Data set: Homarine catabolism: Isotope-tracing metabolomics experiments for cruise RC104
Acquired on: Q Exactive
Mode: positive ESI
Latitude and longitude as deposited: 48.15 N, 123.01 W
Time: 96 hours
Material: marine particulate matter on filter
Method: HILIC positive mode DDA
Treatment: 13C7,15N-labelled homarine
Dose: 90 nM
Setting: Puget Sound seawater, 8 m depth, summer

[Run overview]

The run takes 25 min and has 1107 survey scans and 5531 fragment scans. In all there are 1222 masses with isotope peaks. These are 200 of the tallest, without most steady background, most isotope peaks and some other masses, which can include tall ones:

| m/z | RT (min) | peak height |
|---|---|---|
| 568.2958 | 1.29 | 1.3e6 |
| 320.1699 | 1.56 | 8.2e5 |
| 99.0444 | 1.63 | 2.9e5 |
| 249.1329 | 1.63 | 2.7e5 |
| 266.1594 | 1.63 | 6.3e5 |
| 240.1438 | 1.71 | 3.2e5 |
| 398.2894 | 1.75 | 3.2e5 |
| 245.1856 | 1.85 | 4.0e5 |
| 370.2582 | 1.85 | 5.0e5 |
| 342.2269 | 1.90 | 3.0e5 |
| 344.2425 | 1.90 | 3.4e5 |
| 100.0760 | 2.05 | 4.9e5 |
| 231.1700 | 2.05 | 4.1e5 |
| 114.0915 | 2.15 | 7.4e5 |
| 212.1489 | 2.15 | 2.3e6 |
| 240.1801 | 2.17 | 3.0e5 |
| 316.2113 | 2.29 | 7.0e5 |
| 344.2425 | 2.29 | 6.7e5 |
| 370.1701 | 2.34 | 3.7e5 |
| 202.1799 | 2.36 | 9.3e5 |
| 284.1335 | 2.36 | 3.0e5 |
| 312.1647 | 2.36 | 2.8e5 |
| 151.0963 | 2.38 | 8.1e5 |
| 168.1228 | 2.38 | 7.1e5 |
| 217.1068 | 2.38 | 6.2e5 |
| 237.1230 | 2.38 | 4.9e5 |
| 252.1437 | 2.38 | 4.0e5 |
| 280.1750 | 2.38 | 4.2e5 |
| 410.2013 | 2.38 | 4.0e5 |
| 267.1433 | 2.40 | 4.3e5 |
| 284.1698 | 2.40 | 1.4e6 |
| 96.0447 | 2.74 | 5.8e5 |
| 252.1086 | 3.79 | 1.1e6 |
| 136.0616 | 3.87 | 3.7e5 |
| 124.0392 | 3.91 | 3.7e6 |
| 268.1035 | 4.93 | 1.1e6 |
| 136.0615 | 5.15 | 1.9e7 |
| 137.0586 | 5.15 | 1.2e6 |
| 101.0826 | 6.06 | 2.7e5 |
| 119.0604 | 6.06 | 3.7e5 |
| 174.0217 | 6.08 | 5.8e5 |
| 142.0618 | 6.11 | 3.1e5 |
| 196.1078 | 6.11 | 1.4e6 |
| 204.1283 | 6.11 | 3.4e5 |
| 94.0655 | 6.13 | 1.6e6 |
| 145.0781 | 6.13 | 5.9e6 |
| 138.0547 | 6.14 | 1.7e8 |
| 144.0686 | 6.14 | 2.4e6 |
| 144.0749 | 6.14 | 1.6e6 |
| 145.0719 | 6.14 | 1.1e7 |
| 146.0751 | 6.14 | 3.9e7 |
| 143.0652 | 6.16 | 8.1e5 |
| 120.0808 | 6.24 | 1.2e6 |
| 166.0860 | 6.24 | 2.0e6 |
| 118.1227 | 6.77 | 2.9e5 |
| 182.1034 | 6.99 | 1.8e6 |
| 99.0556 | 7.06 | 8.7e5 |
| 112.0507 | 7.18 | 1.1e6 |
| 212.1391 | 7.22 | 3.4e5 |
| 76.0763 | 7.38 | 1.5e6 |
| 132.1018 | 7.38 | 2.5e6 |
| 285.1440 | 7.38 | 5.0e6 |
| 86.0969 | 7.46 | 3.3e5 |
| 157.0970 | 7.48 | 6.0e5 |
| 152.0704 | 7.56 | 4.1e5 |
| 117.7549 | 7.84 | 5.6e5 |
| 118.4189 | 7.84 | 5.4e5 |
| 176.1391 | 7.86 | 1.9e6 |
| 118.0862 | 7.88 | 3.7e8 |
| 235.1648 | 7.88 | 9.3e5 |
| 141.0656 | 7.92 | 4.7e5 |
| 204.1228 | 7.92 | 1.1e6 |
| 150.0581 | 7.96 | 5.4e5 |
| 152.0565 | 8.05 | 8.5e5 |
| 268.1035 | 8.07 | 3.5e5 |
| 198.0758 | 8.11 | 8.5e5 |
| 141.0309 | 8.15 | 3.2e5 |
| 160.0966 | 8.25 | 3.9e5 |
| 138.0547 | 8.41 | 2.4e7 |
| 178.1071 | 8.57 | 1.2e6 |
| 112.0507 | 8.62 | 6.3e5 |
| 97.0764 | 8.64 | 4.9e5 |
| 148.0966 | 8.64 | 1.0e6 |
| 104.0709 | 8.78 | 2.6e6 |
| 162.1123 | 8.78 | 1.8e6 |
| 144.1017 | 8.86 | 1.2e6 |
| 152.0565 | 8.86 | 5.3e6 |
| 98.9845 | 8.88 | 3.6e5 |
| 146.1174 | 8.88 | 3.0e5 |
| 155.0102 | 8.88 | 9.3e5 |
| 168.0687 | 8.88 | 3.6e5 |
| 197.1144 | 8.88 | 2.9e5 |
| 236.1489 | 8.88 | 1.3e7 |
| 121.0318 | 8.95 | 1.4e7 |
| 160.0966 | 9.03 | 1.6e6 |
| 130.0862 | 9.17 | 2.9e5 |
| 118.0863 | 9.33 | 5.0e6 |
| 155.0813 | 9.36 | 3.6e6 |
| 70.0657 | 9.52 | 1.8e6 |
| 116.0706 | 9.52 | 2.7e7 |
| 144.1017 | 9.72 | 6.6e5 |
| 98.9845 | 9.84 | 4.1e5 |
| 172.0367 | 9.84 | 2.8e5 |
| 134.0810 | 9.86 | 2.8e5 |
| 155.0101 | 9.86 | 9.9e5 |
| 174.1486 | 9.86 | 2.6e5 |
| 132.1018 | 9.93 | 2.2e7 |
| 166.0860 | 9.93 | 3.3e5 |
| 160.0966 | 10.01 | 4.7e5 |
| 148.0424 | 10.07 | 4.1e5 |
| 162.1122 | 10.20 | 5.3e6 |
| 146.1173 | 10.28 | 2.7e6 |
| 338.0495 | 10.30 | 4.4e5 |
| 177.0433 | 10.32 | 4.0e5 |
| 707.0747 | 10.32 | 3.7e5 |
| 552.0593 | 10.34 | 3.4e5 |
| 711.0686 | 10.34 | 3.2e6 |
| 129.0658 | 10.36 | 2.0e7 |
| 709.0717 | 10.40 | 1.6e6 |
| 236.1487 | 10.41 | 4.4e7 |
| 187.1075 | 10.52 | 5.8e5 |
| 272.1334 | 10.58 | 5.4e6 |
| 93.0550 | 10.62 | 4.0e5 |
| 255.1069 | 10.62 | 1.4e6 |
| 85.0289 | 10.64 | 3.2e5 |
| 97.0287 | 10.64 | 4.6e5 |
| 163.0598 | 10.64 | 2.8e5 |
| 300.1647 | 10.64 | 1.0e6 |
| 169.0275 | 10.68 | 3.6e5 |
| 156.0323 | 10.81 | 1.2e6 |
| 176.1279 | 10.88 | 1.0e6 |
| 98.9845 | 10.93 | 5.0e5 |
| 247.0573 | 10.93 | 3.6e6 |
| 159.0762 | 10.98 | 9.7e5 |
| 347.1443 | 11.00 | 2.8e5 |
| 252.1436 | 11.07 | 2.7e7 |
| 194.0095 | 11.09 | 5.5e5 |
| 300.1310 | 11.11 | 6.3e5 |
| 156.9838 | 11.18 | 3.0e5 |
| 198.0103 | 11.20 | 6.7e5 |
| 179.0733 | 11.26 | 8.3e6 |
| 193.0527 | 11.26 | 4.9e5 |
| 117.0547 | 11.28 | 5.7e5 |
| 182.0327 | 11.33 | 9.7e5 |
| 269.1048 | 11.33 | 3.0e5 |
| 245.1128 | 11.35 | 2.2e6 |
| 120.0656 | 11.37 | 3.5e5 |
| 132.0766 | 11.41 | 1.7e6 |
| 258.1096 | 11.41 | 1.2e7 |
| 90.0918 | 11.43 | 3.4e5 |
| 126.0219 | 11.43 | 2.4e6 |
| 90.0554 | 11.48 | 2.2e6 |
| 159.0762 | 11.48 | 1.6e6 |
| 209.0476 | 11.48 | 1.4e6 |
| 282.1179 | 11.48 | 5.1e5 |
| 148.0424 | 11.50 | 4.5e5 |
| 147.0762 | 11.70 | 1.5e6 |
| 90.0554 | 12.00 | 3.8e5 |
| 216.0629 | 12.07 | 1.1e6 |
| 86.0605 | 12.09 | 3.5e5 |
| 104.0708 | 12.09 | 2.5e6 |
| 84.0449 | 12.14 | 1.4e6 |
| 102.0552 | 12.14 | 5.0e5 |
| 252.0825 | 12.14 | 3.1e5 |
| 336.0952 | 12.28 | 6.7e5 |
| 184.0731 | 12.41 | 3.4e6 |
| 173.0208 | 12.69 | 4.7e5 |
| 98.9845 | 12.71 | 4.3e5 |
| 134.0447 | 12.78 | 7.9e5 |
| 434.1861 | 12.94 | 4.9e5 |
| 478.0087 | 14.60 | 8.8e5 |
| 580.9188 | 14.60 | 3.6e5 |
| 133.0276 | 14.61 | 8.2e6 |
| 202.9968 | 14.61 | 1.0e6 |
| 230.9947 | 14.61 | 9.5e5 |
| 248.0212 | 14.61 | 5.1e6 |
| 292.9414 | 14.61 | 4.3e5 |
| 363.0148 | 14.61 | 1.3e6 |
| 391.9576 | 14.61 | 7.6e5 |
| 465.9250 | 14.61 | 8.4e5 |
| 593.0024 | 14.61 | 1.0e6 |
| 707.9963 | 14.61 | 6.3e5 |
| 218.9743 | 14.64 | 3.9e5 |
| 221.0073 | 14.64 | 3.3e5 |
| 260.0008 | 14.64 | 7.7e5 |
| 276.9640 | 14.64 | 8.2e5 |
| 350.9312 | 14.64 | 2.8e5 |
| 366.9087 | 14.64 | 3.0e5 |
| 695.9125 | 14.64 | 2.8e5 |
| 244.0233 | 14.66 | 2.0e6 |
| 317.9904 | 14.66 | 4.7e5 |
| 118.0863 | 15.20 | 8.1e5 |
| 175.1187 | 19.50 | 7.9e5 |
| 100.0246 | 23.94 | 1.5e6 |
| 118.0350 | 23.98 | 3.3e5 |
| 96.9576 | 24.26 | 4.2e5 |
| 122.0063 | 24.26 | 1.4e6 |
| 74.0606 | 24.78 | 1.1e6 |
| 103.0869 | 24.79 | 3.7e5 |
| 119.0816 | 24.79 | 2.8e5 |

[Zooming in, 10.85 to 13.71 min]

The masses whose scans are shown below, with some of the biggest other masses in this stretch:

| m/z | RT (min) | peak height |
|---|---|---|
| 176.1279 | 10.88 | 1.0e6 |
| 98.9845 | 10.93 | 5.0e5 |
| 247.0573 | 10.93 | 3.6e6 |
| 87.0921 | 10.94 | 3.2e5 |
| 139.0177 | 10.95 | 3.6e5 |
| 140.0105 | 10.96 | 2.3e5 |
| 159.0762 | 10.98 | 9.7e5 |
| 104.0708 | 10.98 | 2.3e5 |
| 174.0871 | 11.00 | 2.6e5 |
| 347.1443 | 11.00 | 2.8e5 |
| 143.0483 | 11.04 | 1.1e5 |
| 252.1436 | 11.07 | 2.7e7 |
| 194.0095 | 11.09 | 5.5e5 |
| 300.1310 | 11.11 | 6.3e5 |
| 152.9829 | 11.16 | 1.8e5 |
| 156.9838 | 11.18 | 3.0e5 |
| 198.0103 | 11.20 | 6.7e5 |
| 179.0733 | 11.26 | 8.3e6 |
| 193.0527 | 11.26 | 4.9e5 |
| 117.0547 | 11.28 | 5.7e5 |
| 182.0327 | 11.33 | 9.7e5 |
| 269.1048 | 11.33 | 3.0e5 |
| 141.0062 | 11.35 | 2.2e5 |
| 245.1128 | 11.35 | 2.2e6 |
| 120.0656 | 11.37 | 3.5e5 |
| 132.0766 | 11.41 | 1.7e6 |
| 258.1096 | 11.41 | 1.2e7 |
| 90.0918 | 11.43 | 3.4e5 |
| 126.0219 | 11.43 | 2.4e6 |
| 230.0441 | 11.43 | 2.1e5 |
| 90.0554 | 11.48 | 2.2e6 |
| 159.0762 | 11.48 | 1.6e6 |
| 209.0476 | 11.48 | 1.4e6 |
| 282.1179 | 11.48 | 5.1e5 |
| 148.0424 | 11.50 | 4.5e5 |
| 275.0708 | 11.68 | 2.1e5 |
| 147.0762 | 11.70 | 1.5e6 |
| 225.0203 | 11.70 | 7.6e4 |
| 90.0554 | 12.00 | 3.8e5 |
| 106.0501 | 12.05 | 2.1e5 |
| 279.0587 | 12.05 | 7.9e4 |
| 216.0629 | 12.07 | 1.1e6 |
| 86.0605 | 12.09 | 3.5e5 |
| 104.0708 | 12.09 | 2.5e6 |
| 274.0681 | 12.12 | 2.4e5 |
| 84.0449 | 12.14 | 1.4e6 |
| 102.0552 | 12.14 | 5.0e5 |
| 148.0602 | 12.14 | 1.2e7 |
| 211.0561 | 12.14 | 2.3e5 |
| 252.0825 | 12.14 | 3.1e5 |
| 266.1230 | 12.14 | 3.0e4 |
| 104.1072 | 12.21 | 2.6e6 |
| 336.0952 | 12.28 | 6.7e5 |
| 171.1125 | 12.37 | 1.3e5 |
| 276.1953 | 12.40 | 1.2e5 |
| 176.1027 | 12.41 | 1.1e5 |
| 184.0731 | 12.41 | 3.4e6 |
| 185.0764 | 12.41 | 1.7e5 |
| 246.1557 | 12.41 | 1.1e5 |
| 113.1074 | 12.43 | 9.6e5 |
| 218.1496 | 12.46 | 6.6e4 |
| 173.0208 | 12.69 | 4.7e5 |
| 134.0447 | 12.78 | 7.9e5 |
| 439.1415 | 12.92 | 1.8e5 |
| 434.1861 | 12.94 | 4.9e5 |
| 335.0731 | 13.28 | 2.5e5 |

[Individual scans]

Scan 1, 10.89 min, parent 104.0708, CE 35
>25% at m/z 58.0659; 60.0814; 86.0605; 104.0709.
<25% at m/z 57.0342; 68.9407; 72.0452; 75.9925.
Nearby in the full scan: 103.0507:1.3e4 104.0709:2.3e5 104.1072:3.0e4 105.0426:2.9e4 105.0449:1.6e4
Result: [M+H]+ of C4H9NO2; a weak lead is 3-aminoisobutanoic acid, CC(CN)C(=O)O or something close to it.
Candidates for C4H9NO2 [M+H]+, with the chance of each:
  3-aminoisobutanoic acid, CC(CN)C(=O)O (34%)
  not listed (66%)
Peak assignments:
  104.0709: C4H10NO2+ precursor
  86.0605: C4H8NO+
  72.0452: C3H6NO+
  60.0814: C3H10N+
  58.0659: C3H8N+
  57.0342: C3H5O+

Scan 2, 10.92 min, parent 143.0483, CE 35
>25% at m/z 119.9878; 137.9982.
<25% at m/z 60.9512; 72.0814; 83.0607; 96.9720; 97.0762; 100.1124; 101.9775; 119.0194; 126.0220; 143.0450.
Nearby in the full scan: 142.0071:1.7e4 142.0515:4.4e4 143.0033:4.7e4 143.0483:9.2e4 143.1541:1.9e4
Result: Ion formula C2H11N2O3S+; adduct and structure open. This ion alone may not settle the call. Much of the strong signal is not assigned to this ion. The spectrum may be mixed.

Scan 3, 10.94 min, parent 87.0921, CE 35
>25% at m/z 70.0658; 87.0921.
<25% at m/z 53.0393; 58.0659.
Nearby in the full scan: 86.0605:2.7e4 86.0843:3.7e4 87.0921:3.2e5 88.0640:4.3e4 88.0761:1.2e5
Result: Ion C4H11N2+, likely [M+H]+ of C4H10N2; structure open.
Candidates for C4H10N2 [M+H]+, with the chance of each:
  2-methylprop-1-ene-1,1-diamine, CC(C)=C(N)N (11%)
  1-imino-2-methylpropan-2-amine, CC(C)(N)C=N (4%)
  but-3-ene-1,1-diamine, C=CCC(N)N (4%)
  2-(methylideneamino)propan-2-amine, C=NC(C)(C)N (4%)
  pyrrolidin-3-amine, NC1CCNC1 (3%)
  not listed (74%)
Peak assignments:
  87.0921: C4H11N2+ precursor
  70.0658: C4H8N+

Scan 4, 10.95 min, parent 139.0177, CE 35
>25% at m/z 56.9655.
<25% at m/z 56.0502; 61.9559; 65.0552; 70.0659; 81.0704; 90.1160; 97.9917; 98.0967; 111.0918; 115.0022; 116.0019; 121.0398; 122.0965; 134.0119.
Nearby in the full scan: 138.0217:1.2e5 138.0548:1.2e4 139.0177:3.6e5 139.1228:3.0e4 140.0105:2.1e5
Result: Reads as calcium adduct ion (CaC4H7N2O+).

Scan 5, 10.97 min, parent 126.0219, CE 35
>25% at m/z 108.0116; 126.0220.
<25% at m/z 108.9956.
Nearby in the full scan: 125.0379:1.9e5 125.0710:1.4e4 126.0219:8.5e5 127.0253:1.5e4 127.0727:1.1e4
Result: Ion C2H8NO3S+, likely [M+H]+ of C2H7NO3S; structure open.
Candidates for C2H7NO3S [M+H]+, with the chance of each:
  Taurine, NCCS(=O)(=O)O (11%)
  not listed (89%)
Peak assignments:
  126.0220: C2H8NO3S+ precursor
  108.0116: C2H6NO2S+

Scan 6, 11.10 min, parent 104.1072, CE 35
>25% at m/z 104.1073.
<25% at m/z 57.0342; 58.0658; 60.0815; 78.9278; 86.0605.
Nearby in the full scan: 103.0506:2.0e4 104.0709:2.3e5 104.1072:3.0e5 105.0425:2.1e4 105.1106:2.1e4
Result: Ion formula probably C5H14NO+. Likely class: Organonitrogen compounds. Possibly formed in the source.
Peak assignments:
  104.1073: C5H14NO+ precursor
  60.0815: C3H10N+
  58.0658: C3H8N+
  57.0342: C3H5O+

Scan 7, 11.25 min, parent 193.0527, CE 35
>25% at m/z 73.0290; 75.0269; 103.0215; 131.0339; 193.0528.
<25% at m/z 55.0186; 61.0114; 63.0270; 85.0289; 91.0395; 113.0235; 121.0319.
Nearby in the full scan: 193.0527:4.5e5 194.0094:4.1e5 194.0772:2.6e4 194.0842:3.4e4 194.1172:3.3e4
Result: Ion C7H13O4S+, likely [M]+ of C7H13O4S; structure open.
Candidates for C7H13O4S [M]+, with the chance of each:
  C[S+](C)CC(=O)OCCC(=O)O (in silico) (20%)
  not listed (80%)
Peak assignments:
  193.0528: C7H13O4S+ precursor
  131.0339: C5H7O4+
  121.0319: C4H9O2S+
  113.0235: C5H5O3+
  103.0215: C4H7OS+
  85.0289: C4H5O2+
  75.0269: C3H7S+
  73.0290: C3H5O2+
  63.0270: C2H7S+

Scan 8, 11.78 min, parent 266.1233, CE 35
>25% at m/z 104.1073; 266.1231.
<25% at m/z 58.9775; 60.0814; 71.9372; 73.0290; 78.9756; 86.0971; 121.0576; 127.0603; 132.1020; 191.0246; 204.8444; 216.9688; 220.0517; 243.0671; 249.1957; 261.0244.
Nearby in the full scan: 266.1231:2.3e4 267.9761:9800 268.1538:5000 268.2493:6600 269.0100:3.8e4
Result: Ion formula probably C10H20NO7+. This spectrum alone may not be enough to confirm it.
Candidates for C10H19NO7 [M+H]+, with the chance of each:
  O=C(O)CCCNCC1(O)OCC(O)C(O)C1O (10%)
  1-[(3-carboxypropyl)amino]-1-deoxy-fructofuranose, O=C(O)CCCNCC1(O)OC(CO)C(O)C1O (9%)
  not listed (81%)
Peak assignments:
  266.1231: C10H20NO7+ precursor
  132.1020: C6H14NO2+
  104.1073: C5H14NO+
  86.0971: C5H12N+
  73.0290: C3H5O2+

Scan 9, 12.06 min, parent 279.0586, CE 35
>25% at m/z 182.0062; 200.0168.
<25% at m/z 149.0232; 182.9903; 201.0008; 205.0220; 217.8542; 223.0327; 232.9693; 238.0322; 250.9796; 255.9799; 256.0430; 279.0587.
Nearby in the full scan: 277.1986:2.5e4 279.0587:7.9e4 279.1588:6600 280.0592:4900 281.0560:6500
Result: By mass alone: 149.0232 C8H5O3+. Commonly read as 149.0232 (phthalate), though other structures fit. Candidate ion formulas, none certain: C5H16N2O9P+ 0.46. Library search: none.

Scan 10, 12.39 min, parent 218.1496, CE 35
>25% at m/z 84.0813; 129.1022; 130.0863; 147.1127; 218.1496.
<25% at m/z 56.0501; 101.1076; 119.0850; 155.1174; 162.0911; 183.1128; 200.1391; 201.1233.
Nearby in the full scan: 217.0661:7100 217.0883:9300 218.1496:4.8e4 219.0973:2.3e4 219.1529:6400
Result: Ion formula C9H20N3O3+; adduct and structure open. Likely class: Carboxylic acids and derivatives.
Peak assignments:
  218.1496: C9H20N3O3+ precursor
  201.1233: C9H17N2O3+
  200.1391: C9H18N3O2+
  147.1127: C6H15N2O2+
  130.0863: C6H12NO2+
  129.1022: C6H13N2O+
  101.1076: C5H13N2+
  84.0813: C5H10N+

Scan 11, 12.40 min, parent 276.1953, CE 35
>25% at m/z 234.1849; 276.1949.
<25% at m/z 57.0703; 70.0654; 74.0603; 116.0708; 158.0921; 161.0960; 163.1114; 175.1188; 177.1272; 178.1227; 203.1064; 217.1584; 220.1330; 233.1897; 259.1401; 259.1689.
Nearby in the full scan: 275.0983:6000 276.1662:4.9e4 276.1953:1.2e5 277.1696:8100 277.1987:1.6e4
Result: Ion formula C17H26NO2+; adduct and structure open.
Candidates for C17H25NO2 [M+H]+, with the chance of each:
  CC(C)(C)c1cc(C2CC(=O)N2)cc(C(C)(C)C)c1O (in silico) (10%)
  3-(3,5-ditert-butyl-2-hydroxyphenyl)prop-2-enamide, CC(C)(C)c1cc(C=CC(N)=O)c(O)c(C(C)(C)C)c1 (3%)
  not listed (87%)
Peak assignments:
  276.1949: C17H26NO2+ precursor
  259.1689: C17H23O2+
  234.1849: C15H24NO+
  233.1897: C16H25O+
  220.1330: C13H18NO2+
  217.1584: C15H21O+
  177.1272: C12H17O+
  161.0960: C11H13O+
  74.0603: C3H8NO+
  70.0654: C4H8N+
  57.0703: C4H9+

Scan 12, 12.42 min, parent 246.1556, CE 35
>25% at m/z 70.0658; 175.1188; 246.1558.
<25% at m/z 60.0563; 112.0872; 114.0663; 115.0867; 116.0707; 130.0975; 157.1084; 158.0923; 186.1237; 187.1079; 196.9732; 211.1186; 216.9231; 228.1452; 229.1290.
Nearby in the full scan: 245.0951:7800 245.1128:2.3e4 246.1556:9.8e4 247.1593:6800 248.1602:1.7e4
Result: Ion C9H20N5O3+, likely [M+H]+ of C9H19N5O3; structure open. Likely class: Carboxylic acids and derivatives.
Candidates for C9H19N5O3 [M+H]+, with the chance of each:
  alanylarginine, CC(N)C(=O)NC(CCCN=C(N)N)C(=O)O (40%)
  Arginylalanine, CC(NC(=O)C(N)CCCNC(=N)N)C(=O)O (3%)
  not listed (57%)
Peak assignments:
  246.1558: C9H20N5O3+ precursor
  229.1290: C9H17N4O3+
  228.1452: C9H18N5O2+
  211.1186: C9H15N4O2+
  187.1079: C8H15N2O3+
  186.1237: C8H16N3O2+
  175.1188: C6H15N4O2+
  158.0923: C6H12N3O2+
  157.1084: C6H13N4O+
  130.0975: C5H12N3O+
  116.0707: C5H10NO2+
  115.0867: C5H11N2O+
  114.0663: C4H8N3O+
  112.0872: C5H10N3+
  70.0658: C4H8N+

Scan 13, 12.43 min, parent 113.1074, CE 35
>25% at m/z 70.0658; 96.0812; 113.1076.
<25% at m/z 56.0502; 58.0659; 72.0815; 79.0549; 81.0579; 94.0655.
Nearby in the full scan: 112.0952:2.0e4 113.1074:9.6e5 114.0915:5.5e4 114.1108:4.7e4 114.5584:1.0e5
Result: Ion C6H13N2+, likely [M+H]+ of C6H12N2; structure open.
Peak assignments:
  113.1076: C6H13N2+ precursor
  96.0812: C6H10N+
  72.0815: C4H10N+
  70.0658: C4H8N+
  58.0659: C3H8N+
  56.0502: C3H6N+

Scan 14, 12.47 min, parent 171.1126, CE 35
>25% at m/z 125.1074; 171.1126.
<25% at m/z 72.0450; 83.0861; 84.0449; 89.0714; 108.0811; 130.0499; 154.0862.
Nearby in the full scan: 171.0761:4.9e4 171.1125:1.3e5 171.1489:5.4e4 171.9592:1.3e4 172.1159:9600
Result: Ion C8H15N2O2+, likely [M+H]+ of C8H14N2O2; structure open. Likely class: Carboxylic acids and derivatives.
Candidates for C8H14N2O2 [M+H]+, with the chance of each:
  2-(2-cyanoethylamino)-3-methylbutanoic acid, CC(C)C(NCCC#N)C(=O)O (7%)
  CC1=NCCCCC(C(=O)O)N1 (6%)
  not listed (87%)
Peak assignments:
  171.1126: C8H15N2O2+ precursor
  154.0862: C8H12NO2+
  125.1074: C7H13N2+
  89.0714: C3H9N2O+
  84.0449: C4H6NO+
  83.0861: C6H11+
  72.0450: C3H6NO+

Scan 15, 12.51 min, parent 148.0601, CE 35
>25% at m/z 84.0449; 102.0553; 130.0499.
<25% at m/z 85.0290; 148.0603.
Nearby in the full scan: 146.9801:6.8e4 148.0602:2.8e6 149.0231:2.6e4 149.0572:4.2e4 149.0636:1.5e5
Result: glutamic acid, C5H9NO4, [M+H]+, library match (level 2). SMILES NC(CCC(=O)O)C(=O)O. (Carboxylic acids and derivatives).
Peak assignments:
  148.0603: C5H10NO4+ precursor
  130.0499: C5H8NO3+
  102.0553: C4H8NO2+
  85.0290: C4H5O2+
  84.0449: C4H6NO+

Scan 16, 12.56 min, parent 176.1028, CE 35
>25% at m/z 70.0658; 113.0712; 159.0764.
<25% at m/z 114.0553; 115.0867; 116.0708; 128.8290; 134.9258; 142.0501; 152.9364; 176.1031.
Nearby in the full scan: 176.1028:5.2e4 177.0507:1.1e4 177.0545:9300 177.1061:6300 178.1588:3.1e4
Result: Putatively Citrulline (C6H13N3O3, [M+H]+): NC(=O)NCCCC(N)C(=O)O. Belongs to Organic acids and derivatives > Carboxylic acids and derivatives.
Peak assignments:
  176.1031: C6H14N3O3+ precursor
  159.0764: C6H11N2O3+
  116.0708: C5H10NO2+
  115.0867: C5H11N2O+
  114.0553: C5H8NO2+
  113.0712: C5H9N2O+
  70.0658: C4H8N+

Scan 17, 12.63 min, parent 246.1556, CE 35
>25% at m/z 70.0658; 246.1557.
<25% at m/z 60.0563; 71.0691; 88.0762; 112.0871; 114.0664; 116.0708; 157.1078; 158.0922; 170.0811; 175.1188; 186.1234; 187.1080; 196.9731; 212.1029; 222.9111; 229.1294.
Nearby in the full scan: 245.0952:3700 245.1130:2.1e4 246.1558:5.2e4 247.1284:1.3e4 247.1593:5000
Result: Ion C9H20N5O3+, likely [M+H]+ of C9H19N5O3; structure open. Likely class: Carboxylic acids and derivatives.
Candidates for C9H19N5O3 [M+H]+, with the chance of each:
  Arginylalanine, CC(NC(=O)C(N)CCCNC(=N)N)C(=O)O (42%)
  alanylarginine, CC(N)C(=O)NC(CCCN=C(N)N)C(=O)O (5%)
  not listed (53%)
Peak assignments:
  246.1557: C9H20N5O3+ precursor
  229.1294: C9H17N4O3+
  187.1080: C8H15N2O3+
  186.1234: C8H16N3O2+
  175.1188: C6H15N4O2+
  158.0922: C6H12N3O2+
  116.0708: C5H10NO2+
  114.0664: C4H8N3O+
  112.0871: C5H10N3+
  70.0658: C4H8N+

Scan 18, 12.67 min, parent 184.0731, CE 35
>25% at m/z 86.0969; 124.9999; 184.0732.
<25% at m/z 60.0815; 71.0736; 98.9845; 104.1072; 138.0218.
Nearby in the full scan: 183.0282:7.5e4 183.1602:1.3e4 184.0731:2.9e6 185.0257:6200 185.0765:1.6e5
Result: Ion formula C5H15NO4P+; adduct and structure open.
Peak assignments:
  184.0732: C5H15NO4P+ precursor
  124.9999: C2H6O4P+
  86.0969: C5H12N+
  60.0815: C3H10N+

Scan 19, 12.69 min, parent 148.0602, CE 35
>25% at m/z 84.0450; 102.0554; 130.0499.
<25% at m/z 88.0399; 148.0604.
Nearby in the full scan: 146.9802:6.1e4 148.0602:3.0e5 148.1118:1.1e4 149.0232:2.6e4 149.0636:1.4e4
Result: Level 2: glutamic acid | C5H9NO4 | [M+H]+ | NC(CCC(=O)O)C(=O)O.
Peak assignments:
  148.0604: C5H10NO4+ precursor
  130.0499: C5H8NO3+
  102.0554: C4H8NO2+
  84.0450: C4H6NO+

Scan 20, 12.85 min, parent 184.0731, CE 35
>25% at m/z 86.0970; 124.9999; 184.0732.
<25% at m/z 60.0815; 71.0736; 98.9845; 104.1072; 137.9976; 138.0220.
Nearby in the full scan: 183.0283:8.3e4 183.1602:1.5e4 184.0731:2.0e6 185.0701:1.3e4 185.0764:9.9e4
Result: Ion formula C5H15NO4P+; adduct and structure open.
Peak assignments:
  184.0732: C5H15NO4P+ precursor
  124.9999: C2H6O4P+
  98.9845: H4O4P+
  86.0970: C5H12N+
  60.0815: C3H10N+

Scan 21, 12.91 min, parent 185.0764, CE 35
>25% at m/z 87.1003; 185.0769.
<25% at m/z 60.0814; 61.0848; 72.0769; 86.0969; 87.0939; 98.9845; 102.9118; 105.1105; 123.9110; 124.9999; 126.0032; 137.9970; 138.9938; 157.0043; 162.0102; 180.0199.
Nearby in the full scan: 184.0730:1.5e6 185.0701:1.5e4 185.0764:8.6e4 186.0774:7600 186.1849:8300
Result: Ion formula C5H15NO4P+; adduct and structure open. The selected precursor is its M+1 isotope peak.

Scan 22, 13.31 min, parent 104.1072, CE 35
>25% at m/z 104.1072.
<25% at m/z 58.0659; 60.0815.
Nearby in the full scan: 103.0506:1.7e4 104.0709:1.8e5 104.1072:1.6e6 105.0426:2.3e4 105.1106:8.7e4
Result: [M]+ of C5H14NO; probably Choline, C[N+](C)(C)CCO or a near isomer.
Candidates for C5H14NO [M]+, with the chance of each:
  Choline, C[N+](C)(C)CCO (39%)
  not listed (61%)
Peak assignments:
  104.1072: C5H14NO+ precursor
  60.0815: C3H10N+
  58.0659: C3H8N+

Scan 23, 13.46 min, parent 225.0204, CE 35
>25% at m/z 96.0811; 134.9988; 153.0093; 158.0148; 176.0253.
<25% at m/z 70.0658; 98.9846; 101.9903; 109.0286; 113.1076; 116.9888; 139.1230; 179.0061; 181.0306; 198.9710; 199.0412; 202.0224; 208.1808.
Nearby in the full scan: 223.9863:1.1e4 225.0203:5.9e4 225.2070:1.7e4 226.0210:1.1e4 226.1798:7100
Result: Mass differences fit CO2 to 181.0306. No confident formula. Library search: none.

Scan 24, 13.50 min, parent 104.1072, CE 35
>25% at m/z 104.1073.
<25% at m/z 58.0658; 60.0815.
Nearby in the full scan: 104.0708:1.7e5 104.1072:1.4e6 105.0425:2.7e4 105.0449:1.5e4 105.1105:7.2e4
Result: [M]+ of C5H14NO; probably Choline, C[N+](C)(C)CCO or a near isomer. Likely class: Organonitrogen compounds.
Candidates for C5H14NO [M]+, with the chance of each:
  Choline, C[N+](C)(C)CCO (39%)
  not listed (61%)
Peak assignments:
  104.1073: C5H14NO+ precursor
  60.0815: C3H10N+
  58.0658: C3H8N+

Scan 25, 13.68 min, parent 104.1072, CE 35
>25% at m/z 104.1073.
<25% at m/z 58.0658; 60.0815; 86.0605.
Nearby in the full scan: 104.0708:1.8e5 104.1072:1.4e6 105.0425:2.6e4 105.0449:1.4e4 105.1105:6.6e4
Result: [M]+ of C5H14NO; best candidate, uncertain: Choline, C[N+](C)(C)CCO. Likely class: Organonitrogen compounds.
Candidates for C5H14NO [M]+, with the chance of each:
  Choline, C[N+](C)(C)CCO (56%)
  not listed (44%)
Peak assignments:
  104.1073: C5H14NO+ precursor
  60.0815: C3H10N+
  58.0658: C3H8N+

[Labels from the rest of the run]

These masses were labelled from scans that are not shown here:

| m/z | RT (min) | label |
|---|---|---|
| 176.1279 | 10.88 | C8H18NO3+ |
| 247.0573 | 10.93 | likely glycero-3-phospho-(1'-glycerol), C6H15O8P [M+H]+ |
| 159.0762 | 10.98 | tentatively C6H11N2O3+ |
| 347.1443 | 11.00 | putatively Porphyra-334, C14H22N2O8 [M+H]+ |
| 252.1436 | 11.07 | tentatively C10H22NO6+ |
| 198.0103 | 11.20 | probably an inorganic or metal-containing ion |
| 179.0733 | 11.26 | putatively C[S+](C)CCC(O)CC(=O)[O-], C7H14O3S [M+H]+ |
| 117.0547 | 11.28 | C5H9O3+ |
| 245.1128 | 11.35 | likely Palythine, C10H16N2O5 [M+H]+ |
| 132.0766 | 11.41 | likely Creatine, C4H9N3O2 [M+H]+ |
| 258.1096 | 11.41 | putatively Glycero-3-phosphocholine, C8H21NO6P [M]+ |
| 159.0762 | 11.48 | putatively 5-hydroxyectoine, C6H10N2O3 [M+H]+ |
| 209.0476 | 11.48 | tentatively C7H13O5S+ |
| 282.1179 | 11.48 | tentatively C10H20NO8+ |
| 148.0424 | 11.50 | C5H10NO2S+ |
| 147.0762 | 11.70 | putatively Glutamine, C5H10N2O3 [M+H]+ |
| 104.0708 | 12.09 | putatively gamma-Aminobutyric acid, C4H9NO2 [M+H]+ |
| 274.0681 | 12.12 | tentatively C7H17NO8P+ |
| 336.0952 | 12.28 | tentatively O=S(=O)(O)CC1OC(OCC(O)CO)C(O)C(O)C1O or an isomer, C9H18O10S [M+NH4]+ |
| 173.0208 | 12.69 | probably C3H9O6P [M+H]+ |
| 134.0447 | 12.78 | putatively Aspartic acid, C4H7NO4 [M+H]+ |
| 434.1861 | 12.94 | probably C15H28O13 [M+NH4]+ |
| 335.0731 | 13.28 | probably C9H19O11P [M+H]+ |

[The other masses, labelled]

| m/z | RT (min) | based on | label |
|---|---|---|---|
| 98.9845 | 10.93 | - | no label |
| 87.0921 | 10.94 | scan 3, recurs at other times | probably C4H10N2 [M+H]+ (perhaps background, or a peak's tail) |
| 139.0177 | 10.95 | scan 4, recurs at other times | probably a calcium adduct ion (perhaps background, or a peak's tail) |
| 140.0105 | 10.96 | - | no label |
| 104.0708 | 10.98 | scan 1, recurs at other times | tentatively 3-aminoisobutanoic acid or an isomer, C4H9NO2 [M+H]+ (perhaps background, or a peak's tail) |
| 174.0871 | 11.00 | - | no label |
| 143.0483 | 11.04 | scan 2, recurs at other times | probably C2H11N2O3S+ (the spectrum may be mixed) (perhaps background, or a peak's tail) |
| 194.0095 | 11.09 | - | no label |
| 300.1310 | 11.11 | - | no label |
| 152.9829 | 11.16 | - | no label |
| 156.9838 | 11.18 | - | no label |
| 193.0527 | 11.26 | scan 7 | probably C7H13O4S [M]+ |
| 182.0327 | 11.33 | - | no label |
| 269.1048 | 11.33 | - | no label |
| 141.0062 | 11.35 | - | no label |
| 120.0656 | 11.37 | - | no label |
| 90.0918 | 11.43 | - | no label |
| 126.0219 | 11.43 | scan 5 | probably C2H7NO3S [M+H]+ |
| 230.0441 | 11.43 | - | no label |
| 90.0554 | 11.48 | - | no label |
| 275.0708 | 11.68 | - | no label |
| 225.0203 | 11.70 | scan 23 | no label |
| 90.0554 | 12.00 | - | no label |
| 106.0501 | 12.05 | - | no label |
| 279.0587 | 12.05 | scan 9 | no label |
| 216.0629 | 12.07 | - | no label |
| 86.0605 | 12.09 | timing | probably [M+H-H2O]+ of the molecule that gives 104.0708 (putatively gamma-Aminobutyric acid) |
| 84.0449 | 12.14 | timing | probably an in-source fragment of the molecule that gives 148.0602 (putatively glutamic acid) |
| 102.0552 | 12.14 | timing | probably an in-source fragment of the molecule that gives 148.0602 (putatively glutamic acid) |
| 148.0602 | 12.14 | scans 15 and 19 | putatively glutamic acid, C5H9NO4 [M+H]+ |
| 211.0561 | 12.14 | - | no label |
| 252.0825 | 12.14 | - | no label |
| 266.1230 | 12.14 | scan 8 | tentatively C10H20NO7+ |
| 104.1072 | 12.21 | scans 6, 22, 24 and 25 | likely Choline or an isomer, C5H14NO [M]+ |
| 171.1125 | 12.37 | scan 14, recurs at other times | probably C8H14N2O2 [M+H]+ (perhaps background, or a peak's tail) |
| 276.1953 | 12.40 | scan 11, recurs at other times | C17H26NO2+ (perhaps background, or a peak's tail) |
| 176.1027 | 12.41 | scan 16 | putatively Citrulline, C6H13N3O3 [M+H]+ |
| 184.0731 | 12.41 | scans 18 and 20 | C5H15NO4P+ |
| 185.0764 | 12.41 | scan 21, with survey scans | probably an isotope peak of 184.0731 |
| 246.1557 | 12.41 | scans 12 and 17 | probably C9H19N5O3 [M+H]+ |
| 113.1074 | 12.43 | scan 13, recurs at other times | probably C6H12N2 [M+H]+ (perhaps background, or a peak's tail) |
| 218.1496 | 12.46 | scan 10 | C9H20N3O3+ |
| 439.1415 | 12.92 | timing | probably [M+Na]+ of the molecule that gives 434.1861 (C15H28O13) |

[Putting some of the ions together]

- At 12.09 min, 2 masses probably come from one molecule, putatively gamma-Aminobutyric acid (C4H9NO2): 104.0708 [M+H]+ and 86.0605 [M+H-H2O]+.
- At 12.14 min, 3 masses probably come from one molecule, putatively glutamic acid (C5H9NO4): 148.0602 [M+H]+, 84.0449 fragment and 102.0552 fragment.
- At 12.94 min, 2 masses probably come from one molecule, C15H28O13: 434.1861 [M+NH4]+ and 439.1415 [M+Na]+.